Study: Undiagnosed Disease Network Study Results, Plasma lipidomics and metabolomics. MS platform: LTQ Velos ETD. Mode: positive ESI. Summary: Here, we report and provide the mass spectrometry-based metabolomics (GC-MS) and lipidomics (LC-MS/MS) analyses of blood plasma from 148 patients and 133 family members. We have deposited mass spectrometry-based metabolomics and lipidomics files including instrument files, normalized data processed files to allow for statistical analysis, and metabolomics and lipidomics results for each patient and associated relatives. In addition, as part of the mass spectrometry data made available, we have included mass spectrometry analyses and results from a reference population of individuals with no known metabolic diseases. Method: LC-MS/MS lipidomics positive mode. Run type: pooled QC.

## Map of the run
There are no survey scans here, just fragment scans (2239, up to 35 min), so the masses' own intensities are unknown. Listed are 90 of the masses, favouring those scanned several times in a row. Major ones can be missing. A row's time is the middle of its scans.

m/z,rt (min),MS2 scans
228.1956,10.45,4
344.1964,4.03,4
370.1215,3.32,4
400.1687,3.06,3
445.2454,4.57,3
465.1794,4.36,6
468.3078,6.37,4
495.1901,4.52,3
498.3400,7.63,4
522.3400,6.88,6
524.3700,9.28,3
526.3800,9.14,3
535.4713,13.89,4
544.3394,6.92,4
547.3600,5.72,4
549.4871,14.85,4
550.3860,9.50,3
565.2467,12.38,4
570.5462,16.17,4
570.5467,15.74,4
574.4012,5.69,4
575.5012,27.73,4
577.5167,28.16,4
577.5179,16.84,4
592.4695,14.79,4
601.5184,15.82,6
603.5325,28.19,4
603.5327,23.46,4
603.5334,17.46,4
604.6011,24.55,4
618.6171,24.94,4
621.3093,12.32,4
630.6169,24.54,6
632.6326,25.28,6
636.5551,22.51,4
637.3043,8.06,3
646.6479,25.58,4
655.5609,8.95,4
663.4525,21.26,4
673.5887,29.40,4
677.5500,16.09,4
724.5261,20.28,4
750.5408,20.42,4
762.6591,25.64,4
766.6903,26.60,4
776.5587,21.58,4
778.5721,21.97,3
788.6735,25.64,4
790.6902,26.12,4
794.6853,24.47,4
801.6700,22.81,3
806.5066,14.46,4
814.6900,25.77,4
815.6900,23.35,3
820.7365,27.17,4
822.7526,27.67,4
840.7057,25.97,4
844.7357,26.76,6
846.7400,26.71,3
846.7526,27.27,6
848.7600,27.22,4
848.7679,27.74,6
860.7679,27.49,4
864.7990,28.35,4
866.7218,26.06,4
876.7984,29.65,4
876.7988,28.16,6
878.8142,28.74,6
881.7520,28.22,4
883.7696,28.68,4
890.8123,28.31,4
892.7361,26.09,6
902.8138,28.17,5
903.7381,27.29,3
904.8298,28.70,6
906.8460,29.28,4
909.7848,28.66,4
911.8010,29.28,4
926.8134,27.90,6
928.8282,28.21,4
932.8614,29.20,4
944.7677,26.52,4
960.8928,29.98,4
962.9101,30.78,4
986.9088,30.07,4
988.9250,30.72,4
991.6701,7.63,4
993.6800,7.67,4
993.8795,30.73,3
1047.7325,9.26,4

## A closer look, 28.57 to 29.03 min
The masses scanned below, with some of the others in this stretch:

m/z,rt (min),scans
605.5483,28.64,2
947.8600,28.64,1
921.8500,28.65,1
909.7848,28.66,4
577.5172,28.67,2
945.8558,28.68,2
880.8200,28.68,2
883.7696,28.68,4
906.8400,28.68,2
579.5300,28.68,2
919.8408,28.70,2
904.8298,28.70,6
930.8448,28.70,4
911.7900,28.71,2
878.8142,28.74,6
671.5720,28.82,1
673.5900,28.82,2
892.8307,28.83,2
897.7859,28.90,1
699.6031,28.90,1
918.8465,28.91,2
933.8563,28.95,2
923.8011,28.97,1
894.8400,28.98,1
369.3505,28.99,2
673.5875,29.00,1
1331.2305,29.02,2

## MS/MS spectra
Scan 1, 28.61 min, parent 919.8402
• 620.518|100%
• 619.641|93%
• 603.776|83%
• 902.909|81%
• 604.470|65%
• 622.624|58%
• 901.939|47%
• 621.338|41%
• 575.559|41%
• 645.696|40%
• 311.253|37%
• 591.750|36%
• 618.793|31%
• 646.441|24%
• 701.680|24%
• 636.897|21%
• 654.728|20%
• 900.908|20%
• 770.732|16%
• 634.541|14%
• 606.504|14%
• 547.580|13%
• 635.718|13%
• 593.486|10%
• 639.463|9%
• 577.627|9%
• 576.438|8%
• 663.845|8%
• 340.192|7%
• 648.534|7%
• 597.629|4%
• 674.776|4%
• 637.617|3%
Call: Best ion formula, uncertain: C57H111N2O6+. This ion alone may not settle the call.

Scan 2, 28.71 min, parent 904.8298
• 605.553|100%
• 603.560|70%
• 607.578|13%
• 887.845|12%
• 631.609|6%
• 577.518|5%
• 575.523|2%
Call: Composition C57H110NO6+; not identified further.

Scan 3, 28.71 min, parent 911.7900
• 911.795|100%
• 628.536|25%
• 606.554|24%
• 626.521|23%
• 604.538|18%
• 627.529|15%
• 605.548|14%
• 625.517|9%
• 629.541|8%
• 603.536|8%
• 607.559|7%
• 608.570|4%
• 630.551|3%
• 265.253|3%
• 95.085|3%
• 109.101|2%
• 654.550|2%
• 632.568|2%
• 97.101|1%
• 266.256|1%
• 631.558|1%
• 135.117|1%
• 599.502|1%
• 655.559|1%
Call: Best ion formula, uncertain: C57H106NaO6+. The selected precursor is its M+2 isotope peak.

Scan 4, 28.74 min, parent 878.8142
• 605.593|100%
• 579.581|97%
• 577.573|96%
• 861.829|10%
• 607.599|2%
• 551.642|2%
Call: Composition C55H108NO6+; not identified further. A better scan would help confirm this.

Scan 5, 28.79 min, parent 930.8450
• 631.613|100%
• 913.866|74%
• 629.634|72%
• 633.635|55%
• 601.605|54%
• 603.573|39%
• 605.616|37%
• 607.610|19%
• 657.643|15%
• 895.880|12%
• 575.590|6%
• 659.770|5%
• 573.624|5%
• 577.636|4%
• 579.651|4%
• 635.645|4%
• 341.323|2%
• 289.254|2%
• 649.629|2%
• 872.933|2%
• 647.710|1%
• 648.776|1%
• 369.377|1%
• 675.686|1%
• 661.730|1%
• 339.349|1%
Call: Best ion formula, uncertain: C59H112NO6+.

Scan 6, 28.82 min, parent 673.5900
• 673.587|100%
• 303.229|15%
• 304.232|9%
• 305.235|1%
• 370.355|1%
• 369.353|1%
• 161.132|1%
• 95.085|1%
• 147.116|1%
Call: Best ion formula, uncertain: C47H77O2+. A better scan would help confirm this.

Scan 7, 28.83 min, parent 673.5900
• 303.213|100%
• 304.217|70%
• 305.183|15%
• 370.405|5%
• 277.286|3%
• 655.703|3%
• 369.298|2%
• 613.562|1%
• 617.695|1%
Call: Best ion formula, uncertain: C47H77O2+. A better scan would help confirm this.

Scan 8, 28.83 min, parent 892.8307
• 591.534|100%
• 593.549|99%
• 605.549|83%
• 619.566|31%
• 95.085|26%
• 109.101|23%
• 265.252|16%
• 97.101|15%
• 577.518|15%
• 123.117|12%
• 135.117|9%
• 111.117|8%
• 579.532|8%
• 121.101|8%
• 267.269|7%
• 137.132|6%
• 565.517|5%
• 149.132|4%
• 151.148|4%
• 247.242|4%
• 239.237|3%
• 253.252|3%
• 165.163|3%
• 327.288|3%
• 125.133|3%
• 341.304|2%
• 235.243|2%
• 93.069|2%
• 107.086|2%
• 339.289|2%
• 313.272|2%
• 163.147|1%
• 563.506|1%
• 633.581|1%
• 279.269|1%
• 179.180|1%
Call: Level 3: TG 53:1 | C56H106O6 | [M+NH4]+. Only the total of carbons and double bonds is known.
Peak formulas, by exact mass:
  m/z 95.085 C7H11+
  m/z 97.101 C7H13+
  m/z 109.101 C8H13+
  m/z 111.117 C8H15+
  m/z 121.101 C9H13+
  m/z 123.117 C9H15+
  m/z 135.117 C10H15+
  m/z 137.132 C10H17+
  m/z 149.132 C11H17+
  m/z 151.148 C11H19+
  m/z 247.242 C18H31+
  m/z 265.252 C18H33O+
  m/z 267.269 C18H35O+
  m/z 565.517 C36H69O4+
  m/z 577.518 C37H69O4+
  m/z 579.532 C37H71O4+
  m/z 591.534 C38H71O4+
  m/z 593.549 C38H73O4+
  m/z 605.549 C39H73O4+
  m/z 619.566 C40H75O4+

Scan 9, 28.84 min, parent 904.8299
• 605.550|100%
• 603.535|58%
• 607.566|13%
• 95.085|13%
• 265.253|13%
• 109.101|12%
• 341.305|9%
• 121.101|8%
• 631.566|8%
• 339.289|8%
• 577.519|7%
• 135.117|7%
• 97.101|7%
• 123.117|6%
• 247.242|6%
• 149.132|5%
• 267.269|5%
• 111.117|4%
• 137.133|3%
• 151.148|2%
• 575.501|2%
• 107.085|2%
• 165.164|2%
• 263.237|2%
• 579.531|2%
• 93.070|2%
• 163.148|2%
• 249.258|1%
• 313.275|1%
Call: Level 3: TG 54:2 | C57H106O6 | [M+NH4]+. Only the total of carbons and double bonds is known.
Peak formulas, by exact mass:
  m/z 95.085 C7H11+
  m/z 97.101 C7H13+
  m/z 109.101 C8H13+
  m/z 121.101 C9H13+
  m/z 123.117 C9H15+
  m/z 135.117 C10H15+
  m/z 149.132 C11H17+
  m/z 247.242 C18H31+
  m/z 265.253 C18H33O+
  m/z 267.269 C18H35O+
  m/z 339.289 C21H39O3+
  m/z 341.305 C21H41O3+
  m/z 577.519 C37H69O4+
  m/z 603.535 C39H71O4+
  m/z 605.550 C39H73O4+
  m/z 607.566 C39H75O4+
  m/z 631.566 C41H75O4+

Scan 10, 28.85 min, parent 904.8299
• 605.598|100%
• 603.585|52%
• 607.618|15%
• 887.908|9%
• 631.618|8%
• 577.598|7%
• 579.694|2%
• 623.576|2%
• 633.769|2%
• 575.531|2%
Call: Composition C57H110NO6+; not identified further. A better scan would help confirm this.

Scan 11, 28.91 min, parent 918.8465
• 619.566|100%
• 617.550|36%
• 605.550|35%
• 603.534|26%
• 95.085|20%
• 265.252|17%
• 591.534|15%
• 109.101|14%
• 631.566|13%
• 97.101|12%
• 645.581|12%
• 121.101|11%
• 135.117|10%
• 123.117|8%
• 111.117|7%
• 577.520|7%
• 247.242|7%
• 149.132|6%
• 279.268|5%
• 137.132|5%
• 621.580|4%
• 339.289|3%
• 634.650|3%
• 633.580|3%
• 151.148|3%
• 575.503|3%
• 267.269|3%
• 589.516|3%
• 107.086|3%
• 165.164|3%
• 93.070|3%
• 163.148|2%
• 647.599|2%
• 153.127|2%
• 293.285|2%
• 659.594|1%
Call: [M+NH4]+ of TG 55:2, C58H108O6 (rule-based lipid annotation). Sum composition; the individual chains are not resolved.
Peak formulas, by exact mass:
  m/z 95.085 C7H11+
  m/z 97.101 C7H13+
  m/z 109.101 C8H13+
  m/z 111.117 C8H15+
  m/z 121.101 C9H13+
  m/z 123.117 C9H15+
  m/z 135.117 C10H15+
  m/z 137.132 C10H17+
  m/z 149.132 C11H17+
  m/z 247.242 C18H31+
  m/z 265.252 C18H33O+
  m/z 279.268 C19H35O+
  m/z 577.520 C37H69O4+
  m/z 591.534 C38H71O4+
  m/z 603.534 C39H71O4+
  m/z 605.550 C39H73O4+
  m/z 617.550 C40H73O4+
  m/z 619.566 C40H75O4+
  m/z 621.580 C40H77O4+
  m/z 631.566 C41H75O4+
  m/z 645.581 C42H77O4+

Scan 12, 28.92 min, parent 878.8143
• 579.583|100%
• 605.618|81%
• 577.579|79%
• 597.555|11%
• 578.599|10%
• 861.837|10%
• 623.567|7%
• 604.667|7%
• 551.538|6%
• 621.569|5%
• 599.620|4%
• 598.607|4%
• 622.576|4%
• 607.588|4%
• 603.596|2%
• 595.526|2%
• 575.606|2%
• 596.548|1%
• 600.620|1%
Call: Best ion formula, uncertain: C55H108NO6+. A better scan would help confirm this.

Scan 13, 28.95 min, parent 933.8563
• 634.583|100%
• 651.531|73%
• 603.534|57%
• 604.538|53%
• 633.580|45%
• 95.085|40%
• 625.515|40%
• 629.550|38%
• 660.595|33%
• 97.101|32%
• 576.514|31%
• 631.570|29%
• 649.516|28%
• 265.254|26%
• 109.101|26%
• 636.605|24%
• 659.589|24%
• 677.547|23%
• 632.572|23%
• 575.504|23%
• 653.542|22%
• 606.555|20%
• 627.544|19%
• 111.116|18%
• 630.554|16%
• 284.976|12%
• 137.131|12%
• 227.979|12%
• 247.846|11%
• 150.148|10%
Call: Best ion formula, uncertain: C58H113N2O6+. A better scan would help confirm this. (p = 0.75).
Peak formulas, by exact mass:
  m/z 95.085 C7H11+
  m/z 97.101 C7H13+
  m/z 109.101 C8H13+
  m/z 111.116 C8H15+
  m/z 575.504 C37H67O4+
  m/z 603.534 C39H71O4+
  m/z 625.515 C36H69N2O6+
  m/z 633.580 C41H77O4+
  m/z 651.531 C38H71N2O6+
  m/z 660.595 C42H78NO4+

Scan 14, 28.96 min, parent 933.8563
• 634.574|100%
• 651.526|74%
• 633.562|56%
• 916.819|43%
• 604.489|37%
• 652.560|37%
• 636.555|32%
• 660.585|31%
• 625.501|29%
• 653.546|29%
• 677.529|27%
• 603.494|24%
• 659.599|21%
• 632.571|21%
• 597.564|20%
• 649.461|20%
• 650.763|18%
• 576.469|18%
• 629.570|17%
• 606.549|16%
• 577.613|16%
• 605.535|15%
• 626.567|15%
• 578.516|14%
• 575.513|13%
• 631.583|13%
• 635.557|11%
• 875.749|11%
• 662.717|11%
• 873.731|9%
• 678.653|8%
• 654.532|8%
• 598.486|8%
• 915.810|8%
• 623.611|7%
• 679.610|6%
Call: Best ion formula, uncertain: C58H113N2O6+. A better scan would help confirm this.

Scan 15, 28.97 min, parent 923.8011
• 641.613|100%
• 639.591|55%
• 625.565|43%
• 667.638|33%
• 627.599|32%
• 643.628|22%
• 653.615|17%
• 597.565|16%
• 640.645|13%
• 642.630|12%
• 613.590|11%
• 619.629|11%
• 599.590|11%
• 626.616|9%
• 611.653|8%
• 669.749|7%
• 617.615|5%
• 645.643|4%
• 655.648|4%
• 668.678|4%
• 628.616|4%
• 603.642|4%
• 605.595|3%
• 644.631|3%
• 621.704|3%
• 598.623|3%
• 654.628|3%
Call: Comes out with scan 11, and together they fit one molecule, C58H108O6, as [M+NH4]+ there and [M+Na]+ here. So this ion is probably C58H108NaO6+.

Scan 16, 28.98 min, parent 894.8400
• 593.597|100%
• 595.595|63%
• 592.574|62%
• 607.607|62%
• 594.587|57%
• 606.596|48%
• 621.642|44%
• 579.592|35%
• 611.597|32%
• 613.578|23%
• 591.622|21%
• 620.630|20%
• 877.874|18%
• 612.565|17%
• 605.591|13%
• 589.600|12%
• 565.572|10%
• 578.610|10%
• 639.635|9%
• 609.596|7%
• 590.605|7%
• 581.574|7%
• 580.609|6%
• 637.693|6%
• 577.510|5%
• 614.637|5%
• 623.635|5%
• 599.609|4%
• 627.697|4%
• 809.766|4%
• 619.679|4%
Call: Best ion formula, uncertain: C56H110NO6+. The selected precursor is its M+2 isotope peak.

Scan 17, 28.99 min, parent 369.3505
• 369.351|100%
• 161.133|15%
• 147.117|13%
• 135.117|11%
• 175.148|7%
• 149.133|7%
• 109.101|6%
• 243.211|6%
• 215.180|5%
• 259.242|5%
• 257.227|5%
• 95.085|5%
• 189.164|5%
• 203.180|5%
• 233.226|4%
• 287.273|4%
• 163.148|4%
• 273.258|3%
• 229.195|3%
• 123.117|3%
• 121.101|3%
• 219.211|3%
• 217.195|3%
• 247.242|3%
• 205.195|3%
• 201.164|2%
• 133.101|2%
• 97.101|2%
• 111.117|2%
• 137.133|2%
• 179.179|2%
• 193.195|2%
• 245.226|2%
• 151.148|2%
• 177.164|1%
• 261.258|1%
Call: Composition C27H45+; not identified further. (p = 1.00). Likely class: Steroids and steroid derivatives.
Peak formulas, by exact mass:
  m/z 95.085 C7H11+
  m/z 97.101 C7H13+
  m/z 109.101 C8H13+
  m/z 111.117 C8H15+
  m/z 121.101 C9H13+
  m/z 123.117 C9H15+
  m/z 133.101 C10H13+
  m/z 135.117 C10H15+
  m/z 137.133 C10H17+
  m/z 147.117 C11H15+
  m/z 149.133 C11H17+
  m/z 151.148 C11H19+
  m/z 161.133 C12H17+
  m/z 163.148 C12H19+
  m/z 175.148 C13H19+
  m/z 177.164 C13H21+
  m/z 179.179 C13H23+
  m/z 189.164 C14H21+
  m/z 193.195 C14H25+
  m/z 201.164 C15H21+
  m/z 203.180 C15H23+
  m/z 205.195 C15H25+
  m/z 215.180 C16H23+
  m/z 217.195 C16H25+
  m/z 219.211 C16H27+
  m/z 229.195 C17H25+
  m/z 233.226 C17H29+
  m/z 243.211 C18H27+
  m/z 245.226 C18H29+
  m/z 247.242 C18H31+
  m/z 257.227 C19H29+
  m/z 259.242 C19H31+
  m/z 261.258 C19H33+
  m/z 273.258 C20H33+ loss of C7H12
  m/z 287.273 C21H35+ loss of C6H10
  m/z 369.351 precursor

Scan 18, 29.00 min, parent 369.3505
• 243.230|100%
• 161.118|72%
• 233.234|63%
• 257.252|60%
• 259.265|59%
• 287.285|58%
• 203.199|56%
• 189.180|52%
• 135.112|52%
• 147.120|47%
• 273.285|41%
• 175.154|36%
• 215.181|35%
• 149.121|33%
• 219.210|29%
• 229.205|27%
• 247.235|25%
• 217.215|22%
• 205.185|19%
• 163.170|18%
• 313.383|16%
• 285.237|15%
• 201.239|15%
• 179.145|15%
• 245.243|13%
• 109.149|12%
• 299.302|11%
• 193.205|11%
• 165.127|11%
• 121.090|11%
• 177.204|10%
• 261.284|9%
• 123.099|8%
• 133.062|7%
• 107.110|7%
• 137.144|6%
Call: Best ion formula, uncertain: C27H45+. A better scan would help confirm this. Some main peaks are unassigned, so the spectrum may be mixed.

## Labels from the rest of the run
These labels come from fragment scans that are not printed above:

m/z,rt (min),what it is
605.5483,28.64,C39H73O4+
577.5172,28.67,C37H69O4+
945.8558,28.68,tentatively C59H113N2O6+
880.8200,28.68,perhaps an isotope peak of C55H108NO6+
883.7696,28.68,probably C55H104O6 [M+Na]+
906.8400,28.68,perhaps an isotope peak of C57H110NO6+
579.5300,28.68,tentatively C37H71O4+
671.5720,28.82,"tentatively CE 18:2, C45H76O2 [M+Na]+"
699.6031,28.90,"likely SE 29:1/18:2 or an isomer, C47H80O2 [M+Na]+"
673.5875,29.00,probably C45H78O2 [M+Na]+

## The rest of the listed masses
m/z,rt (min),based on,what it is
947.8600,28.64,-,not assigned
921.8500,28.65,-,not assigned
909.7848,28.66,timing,probably [M+Na]+ of the molecule that gives 904.8298 (TG 54:2)
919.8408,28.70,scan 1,tentatively C57H111N2O6+
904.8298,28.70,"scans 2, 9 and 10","TG 54:2, C57H106O6 [M+NH4]+"
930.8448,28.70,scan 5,tentatively C59H112NO6+
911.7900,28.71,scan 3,perhaps an isotope peak of C57H106NaO6+
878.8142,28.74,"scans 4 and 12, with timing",probably [M+NH4]+ of the molecule that gives 883.7696 (C55H104O6)
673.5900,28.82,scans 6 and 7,tentatively C47H77O2+
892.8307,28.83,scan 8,"TG 53:1, C56H106O6 [M+NH4]+"
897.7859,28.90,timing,probably [M+Na]+ of the molecule that gives 892.8307 (TG 53:1)
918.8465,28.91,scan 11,"TG 55:2, C58H108O6 [M+NH4]+"
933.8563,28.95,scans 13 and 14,tentatively C58H113N2O6+
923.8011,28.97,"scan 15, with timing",probably [M+Na]+ of the molecule that gives 918.8465 (TG 55:2)
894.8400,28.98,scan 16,perhaps an isotope peak of C56H110NO6+
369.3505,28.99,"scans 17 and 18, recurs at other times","C27H45+ (perhaps background, or a peak's tail)"
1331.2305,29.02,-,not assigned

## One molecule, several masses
- At 28.68 min, 2 masses probably come from one molecule, C55H104O6: 883.7696 [M+Na]+ and 878.8142 [M+NH4]+.
- At 28.70 min, 2 masses probably come from one molecule, TG 54:2 (C57H106O6): 904.8298 [M+NH4]+ and 909.7848 [M+Na]+.
- At 28.83 min, 2 masses probably come from one molecule, TG 53:1 (C56H106O6): 892.8307 [M+NH4]+ and 897.7859 [M+Na]+.
- At 28.91 min, 2 masses probably come from one molecule, TG 55:2 (C58H108O6): 918.8465 [M+NH4]+ and 923.8011 [M+Na]+.